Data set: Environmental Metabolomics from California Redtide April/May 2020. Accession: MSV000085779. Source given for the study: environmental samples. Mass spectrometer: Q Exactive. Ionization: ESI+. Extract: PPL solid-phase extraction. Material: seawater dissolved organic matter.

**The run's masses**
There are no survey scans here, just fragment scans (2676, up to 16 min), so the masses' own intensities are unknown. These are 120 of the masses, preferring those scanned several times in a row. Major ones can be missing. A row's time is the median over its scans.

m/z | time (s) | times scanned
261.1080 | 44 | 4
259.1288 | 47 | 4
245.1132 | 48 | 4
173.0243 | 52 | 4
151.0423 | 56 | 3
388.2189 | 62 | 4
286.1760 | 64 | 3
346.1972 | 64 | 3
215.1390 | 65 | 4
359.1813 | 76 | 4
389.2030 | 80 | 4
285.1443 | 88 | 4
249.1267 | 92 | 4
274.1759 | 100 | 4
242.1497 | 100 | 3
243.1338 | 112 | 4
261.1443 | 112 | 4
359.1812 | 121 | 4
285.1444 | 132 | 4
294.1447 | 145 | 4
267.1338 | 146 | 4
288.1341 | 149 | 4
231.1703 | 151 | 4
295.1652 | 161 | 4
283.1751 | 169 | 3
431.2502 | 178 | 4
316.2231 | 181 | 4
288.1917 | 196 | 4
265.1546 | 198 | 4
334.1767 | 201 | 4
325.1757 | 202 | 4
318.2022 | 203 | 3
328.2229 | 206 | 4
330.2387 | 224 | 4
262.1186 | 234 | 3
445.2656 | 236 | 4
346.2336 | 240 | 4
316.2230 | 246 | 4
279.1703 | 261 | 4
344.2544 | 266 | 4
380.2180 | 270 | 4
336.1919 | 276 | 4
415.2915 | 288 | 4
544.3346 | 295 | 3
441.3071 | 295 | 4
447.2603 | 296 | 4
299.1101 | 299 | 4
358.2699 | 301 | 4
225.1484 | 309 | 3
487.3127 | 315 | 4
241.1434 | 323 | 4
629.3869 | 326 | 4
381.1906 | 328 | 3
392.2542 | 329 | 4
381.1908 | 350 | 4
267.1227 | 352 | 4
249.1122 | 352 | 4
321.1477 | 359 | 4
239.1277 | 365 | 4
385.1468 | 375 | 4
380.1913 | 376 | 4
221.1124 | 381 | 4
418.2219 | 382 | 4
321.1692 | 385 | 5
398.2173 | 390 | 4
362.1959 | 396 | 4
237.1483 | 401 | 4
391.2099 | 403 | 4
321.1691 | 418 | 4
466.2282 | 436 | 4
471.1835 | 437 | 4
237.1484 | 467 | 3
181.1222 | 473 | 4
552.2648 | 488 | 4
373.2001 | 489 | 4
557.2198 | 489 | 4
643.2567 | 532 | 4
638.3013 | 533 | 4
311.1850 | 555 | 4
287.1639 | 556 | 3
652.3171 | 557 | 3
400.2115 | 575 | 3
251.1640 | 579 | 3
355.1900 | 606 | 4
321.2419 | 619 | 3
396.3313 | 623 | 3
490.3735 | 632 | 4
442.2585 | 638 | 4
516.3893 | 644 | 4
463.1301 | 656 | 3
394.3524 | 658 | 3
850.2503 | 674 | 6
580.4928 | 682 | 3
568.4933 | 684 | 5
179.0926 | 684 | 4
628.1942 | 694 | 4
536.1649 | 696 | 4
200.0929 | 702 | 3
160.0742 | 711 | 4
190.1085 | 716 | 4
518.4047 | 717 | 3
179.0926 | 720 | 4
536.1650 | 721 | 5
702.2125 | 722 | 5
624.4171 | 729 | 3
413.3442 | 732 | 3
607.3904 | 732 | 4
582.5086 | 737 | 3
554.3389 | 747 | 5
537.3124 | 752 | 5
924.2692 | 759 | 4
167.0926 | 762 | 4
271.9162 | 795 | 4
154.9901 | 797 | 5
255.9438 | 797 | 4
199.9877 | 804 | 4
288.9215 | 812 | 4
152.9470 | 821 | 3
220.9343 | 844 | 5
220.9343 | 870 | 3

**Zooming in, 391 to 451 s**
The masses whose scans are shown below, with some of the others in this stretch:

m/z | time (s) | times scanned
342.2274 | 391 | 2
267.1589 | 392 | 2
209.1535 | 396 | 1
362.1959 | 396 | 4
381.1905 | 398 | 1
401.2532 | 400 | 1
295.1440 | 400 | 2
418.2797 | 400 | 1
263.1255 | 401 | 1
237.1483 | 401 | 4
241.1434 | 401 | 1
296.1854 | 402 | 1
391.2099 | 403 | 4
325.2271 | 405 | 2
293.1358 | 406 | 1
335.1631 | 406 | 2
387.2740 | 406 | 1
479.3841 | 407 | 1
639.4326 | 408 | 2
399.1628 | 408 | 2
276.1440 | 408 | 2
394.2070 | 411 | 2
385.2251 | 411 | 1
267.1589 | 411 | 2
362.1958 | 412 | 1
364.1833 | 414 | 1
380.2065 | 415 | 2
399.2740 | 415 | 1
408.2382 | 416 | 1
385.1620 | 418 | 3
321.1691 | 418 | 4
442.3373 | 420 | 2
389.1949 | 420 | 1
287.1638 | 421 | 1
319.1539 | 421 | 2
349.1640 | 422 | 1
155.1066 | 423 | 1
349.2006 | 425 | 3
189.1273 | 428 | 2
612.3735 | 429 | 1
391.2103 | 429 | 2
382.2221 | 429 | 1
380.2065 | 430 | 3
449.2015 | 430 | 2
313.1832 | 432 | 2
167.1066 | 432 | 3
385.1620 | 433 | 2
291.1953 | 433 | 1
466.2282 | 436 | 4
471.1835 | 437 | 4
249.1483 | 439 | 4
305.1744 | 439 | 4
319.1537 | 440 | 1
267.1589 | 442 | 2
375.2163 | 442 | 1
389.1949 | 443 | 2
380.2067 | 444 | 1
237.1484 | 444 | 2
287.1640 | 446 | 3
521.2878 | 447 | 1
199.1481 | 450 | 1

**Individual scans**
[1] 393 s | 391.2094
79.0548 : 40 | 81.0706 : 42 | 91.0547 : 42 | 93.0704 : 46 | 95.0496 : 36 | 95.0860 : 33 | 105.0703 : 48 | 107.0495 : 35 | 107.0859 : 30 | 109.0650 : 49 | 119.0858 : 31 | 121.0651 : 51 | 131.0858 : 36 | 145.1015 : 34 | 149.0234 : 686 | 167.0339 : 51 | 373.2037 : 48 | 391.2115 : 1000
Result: Best ion formula, uncertain: C20H32NaO6+. Another ion of the same compound would help confirm this. Estimated probability 0.55.
Fragment ions:
  m/z 79.0548 C6H7+
  m/z 81.0706 C6H9+
  m/z 91.0547 C7H7+
  m/z 93.0704 C7H9+
  m/z 95.0496 C6H7O+
  m/z 95.0860 C7H11+
  m/z 105.0703 C8H9+
  m/z 107.0495 C7H7O+
  m/z 107.0859 C8H11+
  m/z 109.0650 C7H9O+
  m/z 119.0858 C9H11+
  m/z 121.0651 C8H9O+
  m/z 131.0858 C10H11+
  m/z 145.1015 C11H13+
  m/z 149.0234 C8H5O3+
  m/z 167.0339 C8H7O4+
  m/z 391.2115 C20H32NaO6+ (precursor)

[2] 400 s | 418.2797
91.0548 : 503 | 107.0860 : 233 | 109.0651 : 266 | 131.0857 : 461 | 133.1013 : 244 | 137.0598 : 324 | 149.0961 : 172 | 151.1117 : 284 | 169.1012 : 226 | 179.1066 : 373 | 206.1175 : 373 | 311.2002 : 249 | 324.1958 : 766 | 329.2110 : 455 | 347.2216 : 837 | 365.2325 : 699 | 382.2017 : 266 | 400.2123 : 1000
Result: Ion formula C21H40NO7+; adduct and structure open. Another ion of the same compound would help confirm this. Estimated probability 0.94.
Fragment ions:
  m/z 91.0548 C7H7+
  m/z 107.0860 C8H11+
  m/z 109.0651 C7H9O+
  m/z 131.0857 C10H11+
  m/z 133.1013 C10H13+
  m/z 137.0598 C8H9O2+
  m/z 149.0961 C10H13O+
  m/z 151.1117 C10H15O+
  m/z 169.1012 C13H13+
  m/z 179.1066 C11H15O2+
  m/z 206.1175 C12H16NO2+
  m/z 329.2110 C21H29O3+
  m/z 347.2216 C21H31O4+
  m/z 365.2325 C21H33O5+ (loss of 2 H2O + NH3)

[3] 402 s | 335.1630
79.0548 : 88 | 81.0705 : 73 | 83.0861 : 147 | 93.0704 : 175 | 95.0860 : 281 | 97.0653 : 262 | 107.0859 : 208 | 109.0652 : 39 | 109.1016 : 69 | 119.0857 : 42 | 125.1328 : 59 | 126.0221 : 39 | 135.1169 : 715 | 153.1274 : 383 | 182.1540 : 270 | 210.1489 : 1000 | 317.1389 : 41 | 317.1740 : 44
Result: Tentatively CCCCCCCC=CC(=O)NCC(=O)NCCS(=O)(=O)O (C14H26N2O5S, [M+H]+). This scan alone may not settle the call. Estimated probability 0.64.
Fragment ions:
  m/z 79.0548 C6H7+
  m/z 81.0705 C6H9+
  m/z 83.0861 C6H11+
  m/z 93.0704 C7H9+
  m/z 95.0860 C7H11+
  m/z 97.0653 C6H9O+
  m/z 107.0859 C8H11+
  m/z 109.1016 C8H13+
  m/z 119.0857 C9H11+
  m/z 125.1328 C9H17+
  m/z 135.1169 C10H15+
  m/z 153.1274 C10H17O+
  m/z 182.1540 C11H20NO+
  m/z 210.1489 C12H20NO2+
Ranked candidates for C14H26N2O5S [M+H]+:
  CCCCCCCC=CC(=O)NCC(=O)NCCS(=O)(=O)O, p=0.64
  none of these, p=0.36

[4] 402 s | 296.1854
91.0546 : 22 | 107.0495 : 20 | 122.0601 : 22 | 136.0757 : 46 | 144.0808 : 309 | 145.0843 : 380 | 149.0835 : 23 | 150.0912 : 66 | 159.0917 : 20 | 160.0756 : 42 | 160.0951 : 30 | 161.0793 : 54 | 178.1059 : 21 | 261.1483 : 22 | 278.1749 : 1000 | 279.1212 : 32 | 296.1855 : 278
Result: C16H26NO4+; most likely C16H25NO4 as [M+H]+. No structure assigned. Estimated probability 0.83.
Fragment ions:
  m/z 136.0757 C8H10NO+
  m/z 144.0808 C10H10N+
  m/z 150.0912 C9H12NO+
  m/z 160.0756 C10H10NO+
  m/z 278.1749 C16H24NO3+ (loss of H2O)
  m/z 296.1855 C16H26NO4+ (precursor)

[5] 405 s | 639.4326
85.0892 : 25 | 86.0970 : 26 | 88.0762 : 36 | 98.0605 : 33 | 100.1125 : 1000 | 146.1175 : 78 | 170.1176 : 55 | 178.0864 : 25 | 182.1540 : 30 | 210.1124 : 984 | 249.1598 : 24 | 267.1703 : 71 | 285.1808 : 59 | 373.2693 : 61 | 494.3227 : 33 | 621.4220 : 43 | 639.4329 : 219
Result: C33H59N4O8+; most likely C33H58N4O8 as [M+H]+. No structure assigned. Estimated probability 0.84. Class: Peptidomimetics.
Fragment ions:
  m/z 100.1125 C6H14N+
  m/z 146.1175 C7H16NO2+
  m/z 170.1176 C9H16NO2+
  m/z 210.1124 C11H16NO3+
  m/z 267.1703 C14H23N2O3+
  m/z 285.1808 C14H25N2O4+
  m/z 373.2693 C19H37N2O5+
  m/z 621.4220 C33H57N4O7+ (loss of H2O)
  m/z 639.4329 C33H59N4O8+ (precursor)
Ranked candidates for C33H58N4O8 [M+H]+:
  Sporidesmolide-I, CC(C)CC1N=C(O)C(C(C)C)N=C(O)C(C(C)C)OC(=O)C(CC(C)C)N(C)C(=O)C(C(C)C)N=C(O)C(C(C)C)OC1=O, p=0.09
  CC(C)CC1NC(=O)C(C(C)C)NC(=O)CC(C)COC(=O)C(CC(C)C)N(C)C(=O)C(C(C)C)NC(=O)C(C(C)C)OC1=O, p=0.07
  none of these, p=0.84

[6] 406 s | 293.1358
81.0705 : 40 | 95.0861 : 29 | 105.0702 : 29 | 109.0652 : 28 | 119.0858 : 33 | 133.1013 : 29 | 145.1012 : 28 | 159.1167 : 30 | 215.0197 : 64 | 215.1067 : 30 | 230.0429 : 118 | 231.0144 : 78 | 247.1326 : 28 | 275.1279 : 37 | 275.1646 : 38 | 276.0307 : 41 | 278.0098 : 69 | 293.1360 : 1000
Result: Best ion formula, uncertain: C14H22NaO5+. This scan alone may not settle the call. Estimated probability 0.77.
Fragment ions:
  m/z 81.0705 C6H9+
  m/z 95.0861 C7H11+
  m/z 105.0702 C8H9+
  m/z 109.0652 C7H9O+
  m/z 119.0858 C9H11+
  m/z 133.1013 C10H13+
  m/z 145.1012 C11H13+
  m/z 159.1167 C12H15+
  m/z 215.1067 C14H15O2+
  m/z 293.1360 C14H22NaO5+ (precursor)

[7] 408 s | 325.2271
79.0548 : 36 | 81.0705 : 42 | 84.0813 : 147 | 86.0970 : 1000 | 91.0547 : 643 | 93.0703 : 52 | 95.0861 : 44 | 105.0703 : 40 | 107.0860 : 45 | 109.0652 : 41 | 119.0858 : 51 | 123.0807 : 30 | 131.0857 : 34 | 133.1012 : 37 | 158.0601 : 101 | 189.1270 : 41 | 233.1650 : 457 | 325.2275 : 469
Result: [M]+ of C21H29N2O, probably Denatonium, CC[N+](CC)(CC(=O)Nc1c(C)cccc1C)Cc1ccccc1. Estimated probability 0.86. Class: Carboxylic acids and derivatives.
Fragment ions:
  m/z 81.0705 C6H9+
  m/z 84.0813 C5H10N+
  m/z 86.0970 C5H12N+
  m/z 91.0547 C7H7+ benzyl/tropylium
  m/z 93.0703 C7H9+
  m/z 95.0861 C7H11+
  m/z 107.0860 C8H11+
  m/z 109.0652 C7H9O+
  m/z 119.0858 C9H11+
  m/z 158.0601 C10H8NO+
  m/z 189.1270 C13H17O+
  m/z 233.1650 C14H21N2O+ (loss of C7H8)
  m/z 325.2275 C21H29N2O+ (precursor)
Ranked candidates for C21H29N2O [M]+:
  Denatonium, CC[N+](CC)(CC(=O)Nc1c(C)cccc1C)Cc1ccccc1, p=0.86
  none of these, p=0.14

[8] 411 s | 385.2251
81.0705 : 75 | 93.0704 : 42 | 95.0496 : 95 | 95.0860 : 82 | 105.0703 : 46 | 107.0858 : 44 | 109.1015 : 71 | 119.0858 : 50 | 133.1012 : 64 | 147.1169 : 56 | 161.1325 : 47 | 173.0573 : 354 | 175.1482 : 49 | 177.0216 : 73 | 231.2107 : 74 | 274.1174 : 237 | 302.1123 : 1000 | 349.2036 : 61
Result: Fragments with one fitting formula: 147.1169 C11H15+, 133.1012 C10H13+, 109.1015 C8H13+, 95.0860 C7H11+, 95.0496 C6H7O+, 81.0705 C6H9+. No confident formula. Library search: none.

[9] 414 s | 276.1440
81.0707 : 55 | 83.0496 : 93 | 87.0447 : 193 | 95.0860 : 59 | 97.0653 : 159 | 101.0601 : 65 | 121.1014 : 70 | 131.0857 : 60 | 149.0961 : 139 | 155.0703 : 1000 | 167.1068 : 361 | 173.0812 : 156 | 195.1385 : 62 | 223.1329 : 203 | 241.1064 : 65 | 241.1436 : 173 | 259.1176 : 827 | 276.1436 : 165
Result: Ion formula C12H22NO6+; adduct and structure open. Estimated probability 0.98.
Fragment ions:
  m/z 81.0707 C6H9+
  m/z 83.0496 C5H7O+
  m/z 87.0447 C4H7O2+
  m/z 95.0860 C7H11+
  m/z 97.0653 C6H9O+
  m/z 101.0601 C5H9O2+
  m/z 121.1014 C9H13+
  m/z 131.0857 C10H11+
  m/z 149.0961 C10H13O+
  m/z 155.0703 C8H11O3+
  m/z 167.1068 C10H15O2+
  m/z 173.0812 C8H13O4+
  m/z 259.1176 C12H19O6+ (loss of NH3)
  m/z 276.1436 C12H22NO6+ (precursor)

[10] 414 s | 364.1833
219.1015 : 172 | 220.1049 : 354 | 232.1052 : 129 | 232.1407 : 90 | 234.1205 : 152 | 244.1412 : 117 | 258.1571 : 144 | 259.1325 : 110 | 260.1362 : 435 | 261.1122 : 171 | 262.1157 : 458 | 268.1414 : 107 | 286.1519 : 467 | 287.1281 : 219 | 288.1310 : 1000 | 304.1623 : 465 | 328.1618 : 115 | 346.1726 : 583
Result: Best ion formula, uncertain: C20H27O6+. The selected precursor is its M+1 isotope peak.

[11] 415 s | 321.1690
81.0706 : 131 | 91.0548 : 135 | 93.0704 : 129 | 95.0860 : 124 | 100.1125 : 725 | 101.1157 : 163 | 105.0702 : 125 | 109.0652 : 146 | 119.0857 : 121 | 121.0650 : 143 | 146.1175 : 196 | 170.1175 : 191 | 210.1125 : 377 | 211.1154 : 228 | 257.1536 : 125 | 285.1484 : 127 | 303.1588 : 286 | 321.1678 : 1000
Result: Neutral losses: H2O to 303.1588, 2 H2O to 285.1484, CH2O2 + H2O to 257.1536. Fragments with one fitting formula: 170.1175 C9H16NO2+, 146.1175 C7H16NO2+, 121.0650 C8H9O+, 119.0857 C9H11+, 109.0652 C7H9O+, 105.0702 C8H9+, 100.1125 C6H14N+, 95.0860 C7H11+, 93.0704 C7H9+, 91.0548 C7H7+, 81.0706 C6H9+. Commonly read as 91.0548 (benzyl or tropylium), though other structures fit. No confident formula. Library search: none.

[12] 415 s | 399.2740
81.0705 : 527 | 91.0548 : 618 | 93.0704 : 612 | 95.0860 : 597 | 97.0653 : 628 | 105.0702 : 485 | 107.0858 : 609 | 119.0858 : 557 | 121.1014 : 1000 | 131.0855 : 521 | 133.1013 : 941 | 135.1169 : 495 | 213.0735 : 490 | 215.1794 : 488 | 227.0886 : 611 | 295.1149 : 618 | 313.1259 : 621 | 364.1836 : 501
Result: C22H39O6+; most likely C22H38O6 as [M+H]+. No structure assigned. Estimated probability 0.76.
Fragment ions:
  m/z 81.0705 C6H9+
  m/z 91.0548 C7H7+
  m/z 93.0704 C7H9+
  m/z 95.0860 C7H11+
  m/z 97.0653 C6H9O+
  m/z 105.0702 C8H9+
  m/z 107.0858 C8H11+
  m/z 119.0858 C9H11+
  m/z 121.1014 C9H13+
  m/z 131.0855 C10H11+
  m/z 133.1013 C10H13+
  m/z 135.1169 C10H15+
  m/z 215.1794 C16H23+

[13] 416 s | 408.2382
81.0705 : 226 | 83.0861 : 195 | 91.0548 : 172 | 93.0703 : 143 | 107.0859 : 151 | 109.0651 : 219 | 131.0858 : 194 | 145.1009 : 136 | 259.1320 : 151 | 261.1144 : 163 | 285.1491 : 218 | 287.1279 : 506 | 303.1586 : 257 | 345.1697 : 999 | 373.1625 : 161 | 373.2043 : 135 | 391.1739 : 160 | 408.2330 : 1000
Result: Tentative formulas, best first: C22H34NO6+ 0.60. If C22H34NO6+: fragments: 345.1697 C20H25O5+, 303.1586 C18H23O4+, 145.1009 C11H13+, 131.0858 C10H11+, 109.0651 C7H9O+, 107.0859 C8H11+, 93.0703 C7H9+, 91.0548 C7H7+, 83.0861 C6H11+, 81.0705 C6H9+. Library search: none.

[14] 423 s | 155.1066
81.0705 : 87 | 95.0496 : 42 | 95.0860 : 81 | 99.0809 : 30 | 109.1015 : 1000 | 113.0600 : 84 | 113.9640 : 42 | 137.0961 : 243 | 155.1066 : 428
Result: C9H15O2+; most likely C9H14O2 as [M+H]+. No structure assigned. Estimated probability 0.97.
Fragment ions:
  m/z 81.0705 C6H9+ (loss of C3H6O2)
  m/z 95.0496 C6H7O+ (loss of C3H8O)
  m/z 95.0860 C7H11+ (loss of C2H4O2)
  m/z 109.1015 C8H13+ (loss of CH2O2)
  m/z 113.0600 C6H9O2+ (loss of C3H6)
  m/z 137.0961 C9H13O+ (loss of H2O)
  m/z 155.1066 C9H15O2+ (precursor)
Ranked candidates for C9H14O2 [M+H]+:
  2-nonen-4-olide, CCCCCC1C=CC(=O)O1, p=0.43
  2-butan-2-yl-2,3-dihydropyran-6-one, CCC(C)C1CC=CC(=O)O1, p=0.05
  2-butyl-3-methyl-2H-furan-5-one, CCCCC1OC(=O)C=C1C, p=0.03
  none of these, p=0.49

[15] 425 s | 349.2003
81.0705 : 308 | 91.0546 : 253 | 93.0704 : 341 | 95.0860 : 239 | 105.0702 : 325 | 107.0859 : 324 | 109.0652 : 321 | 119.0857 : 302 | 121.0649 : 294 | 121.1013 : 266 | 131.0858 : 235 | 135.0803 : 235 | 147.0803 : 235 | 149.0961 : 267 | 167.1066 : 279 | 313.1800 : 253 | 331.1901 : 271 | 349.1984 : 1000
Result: Level 3: related to the [M+H]+ ion of 4-Androsten-11beta-ol-3,17-dione, CC12CC(O)C3C(CCC4=CC(=O)CCC43C)C1CCC2=O, with +CH2O2 (+46.0055 Da). (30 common, 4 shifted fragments) Likely C20H28O5, observed as [M+H]+. The scaffold is a hypothesis.
Fragment ions:
  m/z 81.0705 C6H9+
  m/z 91.0546 C7H7+
  m/z 93.0704 C7H9+
  m/z 95.0860 C7H11+
  m/z 105.0702 C8H9+
  m/z 107.0859 C8H11+
  m/z 109.0652 C7H9O+
  m/z 119.0857 C9H11+
  m/z 121.0649 C8H9O+
  m/z 121.1013 C9H13+
  m/z 131.0858 C10H11+
  m/z 135.0803 C9H11O+
  m/z 147.0803 C10H11O+
  m/z 149.0961 C10H13O+
  m/z 167.1066 C10H15O2+
  m/z 349.1984 C20H29O5+ (precursor)

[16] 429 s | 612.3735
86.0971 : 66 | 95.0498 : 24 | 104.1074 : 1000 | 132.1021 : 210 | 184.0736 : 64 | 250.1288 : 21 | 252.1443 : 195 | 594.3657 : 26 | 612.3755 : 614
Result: Precursor ion composition C32H54NO10+; no structure assigned.
Fragment ions:
  m/z 86.0971 C5H12N+
  m/z 104.1074 C5H14NO+
  m/z 132.1021 C6H14NO2+
  m/z 252.1443 C10H22NO6+
  m/z 612.3755 C32H54NO10+ (precursor)

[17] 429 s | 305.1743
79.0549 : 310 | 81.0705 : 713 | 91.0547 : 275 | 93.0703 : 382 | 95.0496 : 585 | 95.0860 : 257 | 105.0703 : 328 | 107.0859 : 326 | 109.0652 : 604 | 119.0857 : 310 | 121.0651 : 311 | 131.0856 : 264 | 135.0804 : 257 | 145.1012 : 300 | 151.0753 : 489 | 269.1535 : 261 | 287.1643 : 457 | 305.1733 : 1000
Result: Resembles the [M+H-2H2O]+ spectrum of Dihydroartemisinin (CC1CCC2C(C)C(O)OC3OC4(C)CCC1C32OO4, m/z 249.1485); the precursor differs by +C3H4O. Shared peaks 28, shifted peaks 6. That gives C18H25O4+. Treat the relationship as a lead only.
Fragment ions:
  m/z 79.0549 C6H7+
  m/z 81.0705 C6H9+
  m/z 91.0547 C7H7+
  m/z 93.0703 C7H9+
  m/z 95.0496 C6H7O+
  m/z 95.0860 C7H11+
  m/z 105.0703 C8H9+
  m/z 107.0859 C8H11+
  m/z 109.0652 C7H9O+
  m/z 119.0857 C9H11+
  m/z 121.0651 C8H9O+
  m/z 131.0856 C10H11+
  m/z 135.0804 C9H11O+
  m/z 145.1012 C11H13+
  m/z 151.0753 C9H11O2+
  m/z 269.1535 C18H21O2+ (loss of 2 H2O)
  m/z 287.1643 C18H23O3+ (loss of H2O)
  m/z 305.1733 C18H25O4+ (precursor)

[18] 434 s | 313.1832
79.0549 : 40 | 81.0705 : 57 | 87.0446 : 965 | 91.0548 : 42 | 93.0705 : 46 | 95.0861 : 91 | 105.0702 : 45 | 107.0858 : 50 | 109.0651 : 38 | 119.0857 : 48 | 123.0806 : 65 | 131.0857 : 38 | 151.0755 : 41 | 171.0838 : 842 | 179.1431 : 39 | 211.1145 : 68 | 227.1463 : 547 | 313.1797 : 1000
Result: Tentative formulas, best first: C17H29O3S+ 0.88. If C17H29O3S+: assigned product ions: 227.1463 C13H23OS+, 211.1145 C12H19OS+, 179.1431 C12H19O+, 171.0838 C9H15OS+, 151.0755 C9H11O2+, 123.0806 C8H11O+, 119.0857 C9H11+, 107.0858 C8H11+, 105.0702 C8H9+, 95.0861 C7H11+, 93.0705 C7H9+, 91.0548 C7H7+, 87.0446 C4H7O2+, 81.0705 C6H9+, 79.0549 C6H7+. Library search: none.

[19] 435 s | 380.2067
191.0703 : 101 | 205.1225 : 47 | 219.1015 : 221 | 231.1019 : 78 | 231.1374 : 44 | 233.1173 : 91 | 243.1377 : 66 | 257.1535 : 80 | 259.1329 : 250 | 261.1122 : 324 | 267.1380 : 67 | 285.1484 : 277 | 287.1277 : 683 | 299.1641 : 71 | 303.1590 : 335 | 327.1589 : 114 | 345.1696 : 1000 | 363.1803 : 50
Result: C20H30NO6+; most likely C20H26O6 as [M+NH4]+. No structure assigned. Estimated probability 0.99.
Fragment ions:
  m/z 191.0703 C11H11O3+
  m/z 205.1225 C13H17O2+
  m/z 219.1015 C13H15O3+
  m/z 231.1019 C14H15O3+
  m/z 231.1374 C15H19O2+
  m/z 233.1173 C14H17O3+
  m/z 243.1377 C16H19O2+
  m/z 257.1535 C17H21O2+
  m/z 259.1329 C16H19O3+
  m/z 261.1122 C15H17O4+
  m/z 267.1380 C18H19O2+
  m/z 285.1484 C18H21O3+
  m/z 287.1277 C17H19O4+
  m/z 299.1641 C19H23O3+
  m/z 303.1590 C18H23O4+ (loss of C2H7NO2)
  m/z 327.1589 C20H23O4+ (loss of 2 H2O + NH3)
  m/z 345.1696 C20H25O5+ (loss of H2O + NH3)
  m/z 363.1803 C20H27O6+ (loss of NH3)

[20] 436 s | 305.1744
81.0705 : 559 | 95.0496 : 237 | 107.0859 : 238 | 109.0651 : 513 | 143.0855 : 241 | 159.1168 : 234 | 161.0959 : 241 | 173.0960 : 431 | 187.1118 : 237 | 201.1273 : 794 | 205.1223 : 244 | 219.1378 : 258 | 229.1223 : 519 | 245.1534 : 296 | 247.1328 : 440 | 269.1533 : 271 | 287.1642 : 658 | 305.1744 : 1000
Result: Level 3: related to the [M+H-2H2O]+ ion of Dihydroartemisinin, CC1CCC2C(C)C(O)OC3OC4(C)CCC1C32OO4, with +C3H4O (+56.0262 Da). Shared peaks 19, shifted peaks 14. Ion formula C18H25O4+. Treat the relationship as a lead only.
Fragment ions:
  m/z 81.0705 C6H9+
  m/z 95.0496 C6H7O+
  m/z 107.0859 C8H11+
  m/z 109.0651 C7H9O+
  m/z 143.0855 C11H11+
  m/z 161.0959 C11H13O+
  m/z 173.0960 C12H13O+
  m/z 187.1118 C13H15O+
  m/z 201.1273 C14H17O+
  m/z 205.1223 C13H17O2+
  m/z 219.1378 C14H19O2+ (loss of C4H6O2)
  m/z 229.1223 C15H17O2+ (loss of C3H8O2)
  m/z 245.1534 C16H21O2+ (loss of C2H4O2)
  m/z 247.1328 C15H19O3+ (loss of C3H6O)
  m/z 269.1533 C18H21O2+ (loss of 2 H2O)
  m/z 287.1642 C18H23O3+ (loss of H2O)
  m/z 305.1744 C18H25O4+ (precursor)

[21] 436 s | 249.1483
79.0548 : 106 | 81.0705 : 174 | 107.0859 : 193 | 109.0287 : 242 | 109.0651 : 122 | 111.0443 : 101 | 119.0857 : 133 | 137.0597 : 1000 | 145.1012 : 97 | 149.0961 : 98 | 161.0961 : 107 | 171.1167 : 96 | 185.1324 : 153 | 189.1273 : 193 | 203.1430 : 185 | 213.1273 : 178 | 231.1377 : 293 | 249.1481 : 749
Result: Ion formula C15H21O3+; adduct and structure open. Estimated probability 1.00.
Fragment ions:
  m/z 79.0548 C6H7+
  m/z 81.0705 C6H9+
  m/z 107.0859 C8H11+
  m/z 109.0287 C6H5O2+
  m/z 109.0651 C7H9O+
  m/z 111.0443 C6H7O2+
  m/z 119.0857 C9H11+
  m/z 137.0597 C8H9O2+
  m/z 145.1012 C11H13+
  m/z 149.0961 C10H13O+
  m/z 161.0961 C11H13O+ (loss of C4H8O2)
  m/z 171.1167 C13H15+ (loss of C2H6O3)
  m/z 185.1324 C14H17+ (loss of CH2O2 + H2O)
  m/z 189.1273 C13H17O+ (loss of C2H4O2)
  m/z 203.1430 C14H19O+ (loss of CH2O2)
  m/z 213.1273 C15H17O+ (loss of 2 H2O)
  m/z 231.1377 C15H19O2+ (loss of H2O)
  m/z 249.1481 C15H21O3+ (precursor)

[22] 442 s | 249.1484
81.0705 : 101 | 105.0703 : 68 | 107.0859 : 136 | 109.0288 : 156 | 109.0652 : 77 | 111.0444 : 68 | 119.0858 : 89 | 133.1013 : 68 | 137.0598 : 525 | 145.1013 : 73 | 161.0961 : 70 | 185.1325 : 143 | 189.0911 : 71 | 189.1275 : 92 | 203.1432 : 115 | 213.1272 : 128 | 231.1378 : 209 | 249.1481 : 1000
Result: C15H21O3+; most likely C15H20O3 as [M+H]+. No structure assigned. Estimated probability 0.79.
Fragment ions:
  m/z 81.0705 C6H9+
  m/z 105.0703 C8H9+
  m/z 107.0859 C8H11+
  m/z 109.0288 C6H5O2+
  m/z 109.0652 C7H9O+
  m/z 111.0444 C6H7O2+
  m/z 119.0858 C9H11+
  m/z 133.1013 C10H13+
  m/z 137.0598 C8H9O2+
  m/z 145.1013 C11H13+
  m/z 161.0961 C11H13O+ (loss of C4H8O2)
  m/z 185.1325 C14H17+ (loss of CH2O2 + H2O)
  m/z 189.0911 C12H13O2+ (loss of C3H8O)
  m/z 189.1275 C13H17O+ (loss of C2H4O2)
  m/z 203.1432 C14H19O+ (loss of CH2O2)
  m/z 213.1272 C15H17O+ (loss of 2 H2O)
  m/z 231.1378 C15H19O2+ (loss of H2O)
  m/z 249.1481 C15H21O3+ (precursor)

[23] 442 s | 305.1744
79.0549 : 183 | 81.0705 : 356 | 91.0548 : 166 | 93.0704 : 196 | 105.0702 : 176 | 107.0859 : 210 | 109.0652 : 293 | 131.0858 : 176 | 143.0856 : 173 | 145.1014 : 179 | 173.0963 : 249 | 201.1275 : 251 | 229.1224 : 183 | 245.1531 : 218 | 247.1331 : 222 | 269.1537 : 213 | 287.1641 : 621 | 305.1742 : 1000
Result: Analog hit: Dihydroartemisinin | CC1CCC2C(C)C(O)OC3OC4(C)CCC1C32OO4 | [M+H-2H2O]+ | delta +56.0262 | +C3H4O. 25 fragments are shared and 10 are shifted. Ion formula C18H25O4+. The formula is firmer than the structure.
Fragment ions:
  m/z 79.0549 C6H7+
  m/z 81.0705 C6H9+
  m/z 91.0548 C7H7+
  m/z 93.0704 C7H9+
  m/z 105.0702 C8H9+
  m/z 107.0859 C8H11+
  m/z 109.0652 C7H9O+
  m/z 131.0858 C10H11+
  m/z 143.0856 C11H11+
  m/z 145.1014 C11H13+
  m/z 173.0963 C12H13O+
  m/z 201.1275 C14H17O+
  m/z 229.1224 C15H17O2+ (loss of C3H8O2)
  m/z 245.1531 C16H21O2+ (loss of C2H4O2)
  m/z 247.1331 C15H19O3+ (loss of C3H6O)
  m/z 269.1537 C18H21O2+ (loss of 2 H2O)
  m/z 287.1641 C18H23O3+ (loss of H2O)
  m/z 305.1742 C18H25O4+ (precursor)

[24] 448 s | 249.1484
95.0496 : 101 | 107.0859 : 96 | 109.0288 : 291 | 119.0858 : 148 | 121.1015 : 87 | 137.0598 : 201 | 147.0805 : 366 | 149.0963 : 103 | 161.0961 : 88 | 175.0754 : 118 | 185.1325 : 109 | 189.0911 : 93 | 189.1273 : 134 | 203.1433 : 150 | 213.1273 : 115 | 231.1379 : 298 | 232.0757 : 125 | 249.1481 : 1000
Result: Ion formula C15H21O3+; adduct and structure open. Estimated probability 1.00.
Fragment ions:
  m/z 95.0496 C6H7O+
  m/z 107.0859 C8H11+
  m/z 109.0288 C6H5O2+
  m/z 119.0858 C9H11+
  m/z 121.1015 C9H13+
  m/z 137.0598 C8H9O2+
  m/z 147.0805 C10H11O+
  m/z 149.0963 C10H13O+
  m/z 161.0961 C11H13O+ (loss of C4H8O2)
  m/z 175.0754 C11H11O2+ (loss of C4H10O)
  m/z 185.1325 C14H17+ (loss of CH2O2 + H2O)
  m/z 189.0911 C12H13O2+ (loss of C3H8O)
  m/z 189.1273 C13H17O+ (loss of C2H4O2)
  m/z 203.1433 C14H19O+ (loss of CH2O2)
  m/z 213.1273 C15H17O+ (loss of 2 H2O)
  m/z 231.1379 C15H19O2+ (loss of H2O)
  m/z 249.1481 C15H21O3+ (precursor)

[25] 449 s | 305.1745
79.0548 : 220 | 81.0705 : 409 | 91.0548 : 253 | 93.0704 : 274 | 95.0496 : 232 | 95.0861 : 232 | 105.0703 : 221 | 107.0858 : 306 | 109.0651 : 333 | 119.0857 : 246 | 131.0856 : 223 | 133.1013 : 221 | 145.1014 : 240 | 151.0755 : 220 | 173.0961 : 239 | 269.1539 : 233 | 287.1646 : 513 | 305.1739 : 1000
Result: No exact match. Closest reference: Dihydroartemisinin, CC1CCC2C(C)C(O)OC3OC4(C)CCC1C32OO4 ([M+H-2H2O]+ 249.1485), shifted by +56.0262 (+C3H4O). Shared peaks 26, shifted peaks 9. Ion formula C18H25O4+. The link is tentative.
Fragment ions:
  m/z 79.0548 C6H7+
  m/z 81.0705 C6H9+
  m/z 91.0548 C7H7+
  m/z 93.0704 C7H9+
  m/z 95.0496 C6H7O+
  m/z 95.0861 C7H11+
  m/z 105.0703 C8H9+
  m/z 107.0858 C8H11+
  m/z 109.0651 C7H9O+
  m/z 119.0857 C9H11+
  m/z 131.0856 C10H11+
  m/z 133.1013 C10H13+
  m/z 145.1014 C11H13+
  m/z 151.0755 C9H11O2+
  m/z 173.0961 C12H13O+
  m/z 269.1539 C18H21O2+ (loss of 2 H2O)
  m/z 287.1646 C18H23O3+ (loss of H2O)
  m/z 305.1739 C18H25O4+ (precursor)

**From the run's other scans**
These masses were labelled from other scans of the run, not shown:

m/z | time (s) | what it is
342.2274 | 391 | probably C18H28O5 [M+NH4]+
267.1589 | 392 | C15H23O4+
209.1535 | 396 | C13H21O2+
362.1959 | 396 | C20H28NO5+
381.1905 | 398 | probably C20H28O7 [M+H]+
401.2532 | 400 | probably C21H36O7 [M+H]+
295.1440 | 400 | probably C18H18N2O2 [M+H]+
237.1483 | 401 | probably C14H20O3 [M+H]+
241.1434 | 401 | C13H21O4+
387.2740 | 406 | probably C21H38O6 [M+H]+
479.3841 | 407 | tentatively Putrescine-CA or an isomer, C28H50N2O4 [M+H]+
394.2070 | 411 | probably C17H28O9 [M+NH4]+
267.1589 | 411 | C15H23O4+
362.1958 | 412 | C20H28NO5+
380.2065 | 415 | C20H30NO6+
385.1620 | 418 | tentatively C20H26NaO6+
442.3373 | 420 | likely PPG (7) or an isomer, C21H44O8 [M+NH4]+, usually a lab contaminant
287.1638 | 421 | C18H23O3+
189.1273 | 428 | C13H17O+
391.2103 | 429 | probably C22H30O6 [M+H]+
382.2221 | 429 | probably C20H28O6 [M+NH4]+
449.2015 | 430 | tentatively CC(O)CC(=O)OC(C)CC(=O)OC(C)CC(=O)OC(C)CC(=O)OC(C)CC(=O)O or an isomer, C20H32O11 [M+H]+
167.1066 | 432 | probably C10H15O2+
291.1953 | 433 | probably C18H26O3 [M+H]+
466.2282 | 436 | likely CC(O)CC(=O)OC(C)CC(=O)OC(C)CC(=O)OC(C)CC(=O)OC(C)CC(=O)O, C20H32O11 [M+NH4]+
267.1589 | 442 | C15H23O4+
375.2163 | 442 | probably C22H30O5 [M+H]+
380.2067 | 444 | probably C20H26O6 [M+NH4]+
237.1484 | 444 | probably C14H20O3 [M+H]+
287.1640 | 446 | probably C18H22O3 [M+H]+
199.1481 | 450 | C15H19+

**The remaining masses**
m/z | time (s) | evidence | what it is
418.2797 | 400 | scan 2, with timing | probably [M+NH4]+ of the molecule that gives 401.2532 (C21H36O7)
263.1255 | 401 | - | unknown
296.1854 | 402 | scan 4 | probably C16H25NO4 [M+H]+
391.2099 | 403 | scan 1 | tentatively C20H32NaO6+
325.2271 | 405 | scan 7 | likely Denatonium, C21H29N2O [M]+, usually a lab contaminant
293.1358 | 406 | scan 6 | tentatively C14H22NaO5+
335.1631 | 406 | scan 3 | tentatively CCCCCCCC=CC(=O)NCC(=O)NCCS(=O)(=O)O, C14H26N2O5S [M+H]+
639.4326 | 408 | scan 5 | probably C33H58N4O8 [M+H]+
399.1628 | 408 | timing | probably [M+Na]+ of the molecule that gives 394.2070 (C17H28O9)
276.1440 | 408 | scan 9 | C12H22NO6+
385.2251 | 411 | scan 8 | unknown
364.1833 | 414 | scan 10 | perhaps an isotope peak of C20H27O6+
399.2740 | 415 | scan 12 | probably C22H38O6 [M+H]+
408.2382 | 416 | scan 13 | unknown
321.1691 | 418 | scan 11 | unknown
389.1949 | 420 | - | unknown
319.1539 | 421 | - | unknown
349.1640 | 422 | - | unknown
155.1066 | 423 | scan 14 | probably C9H14O2 [M+H]+
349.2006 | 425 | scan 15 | probably C20H28O5 [M+H]+
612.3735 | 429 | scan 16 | C32H54NO10+
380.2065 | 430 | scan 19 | probably C20H26O6 [M+NH4]+
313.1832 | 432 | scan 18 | unknown
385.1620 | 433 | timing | probably [M+Na]+ of the molecule that gives 380.2065 (C20H26O6)
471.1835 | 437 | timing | probably [M+Na]+ of the molecule that gives 466.2282 (C20H32O11)
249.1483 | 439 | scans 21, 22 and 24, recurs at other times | probably C15H20O3 [M+H]+ (perhaps background, or a peak's tail)
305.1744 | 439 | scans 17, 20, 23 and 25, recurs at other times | C18H25O4+ (perhaps background, or a peak's tail)
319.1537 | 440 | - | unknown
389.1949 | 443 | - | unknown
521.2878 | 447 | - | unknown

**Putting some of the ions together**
- At 400 s, 2 masses probably come from one molecule, C21H36O7: 401.2532 [M+H]+ and 418.2797 [M+NH4]+.
- At 411 s, 2 masses probably come from one molecule, C17H28O9: 394.2070 [M+NH4]+ and 399.1628 [M+Na]+.
- At 430 s, 2 masses probably come from one molecule, C20H26O6: 380.2065 [M+NH4]+ and 385.1620 [M+Na]+.
- At 436 s, 2 masses probably come from one molecule, likely CC(O)CC(=O)OC(C)CC(=O)OC(C)CC(=O)OC(C)CC(=O)OC(C)CC(=O)O (C20H32O11): 466.2282 [M+NH4]+ and 471.1835 [M+Na]+.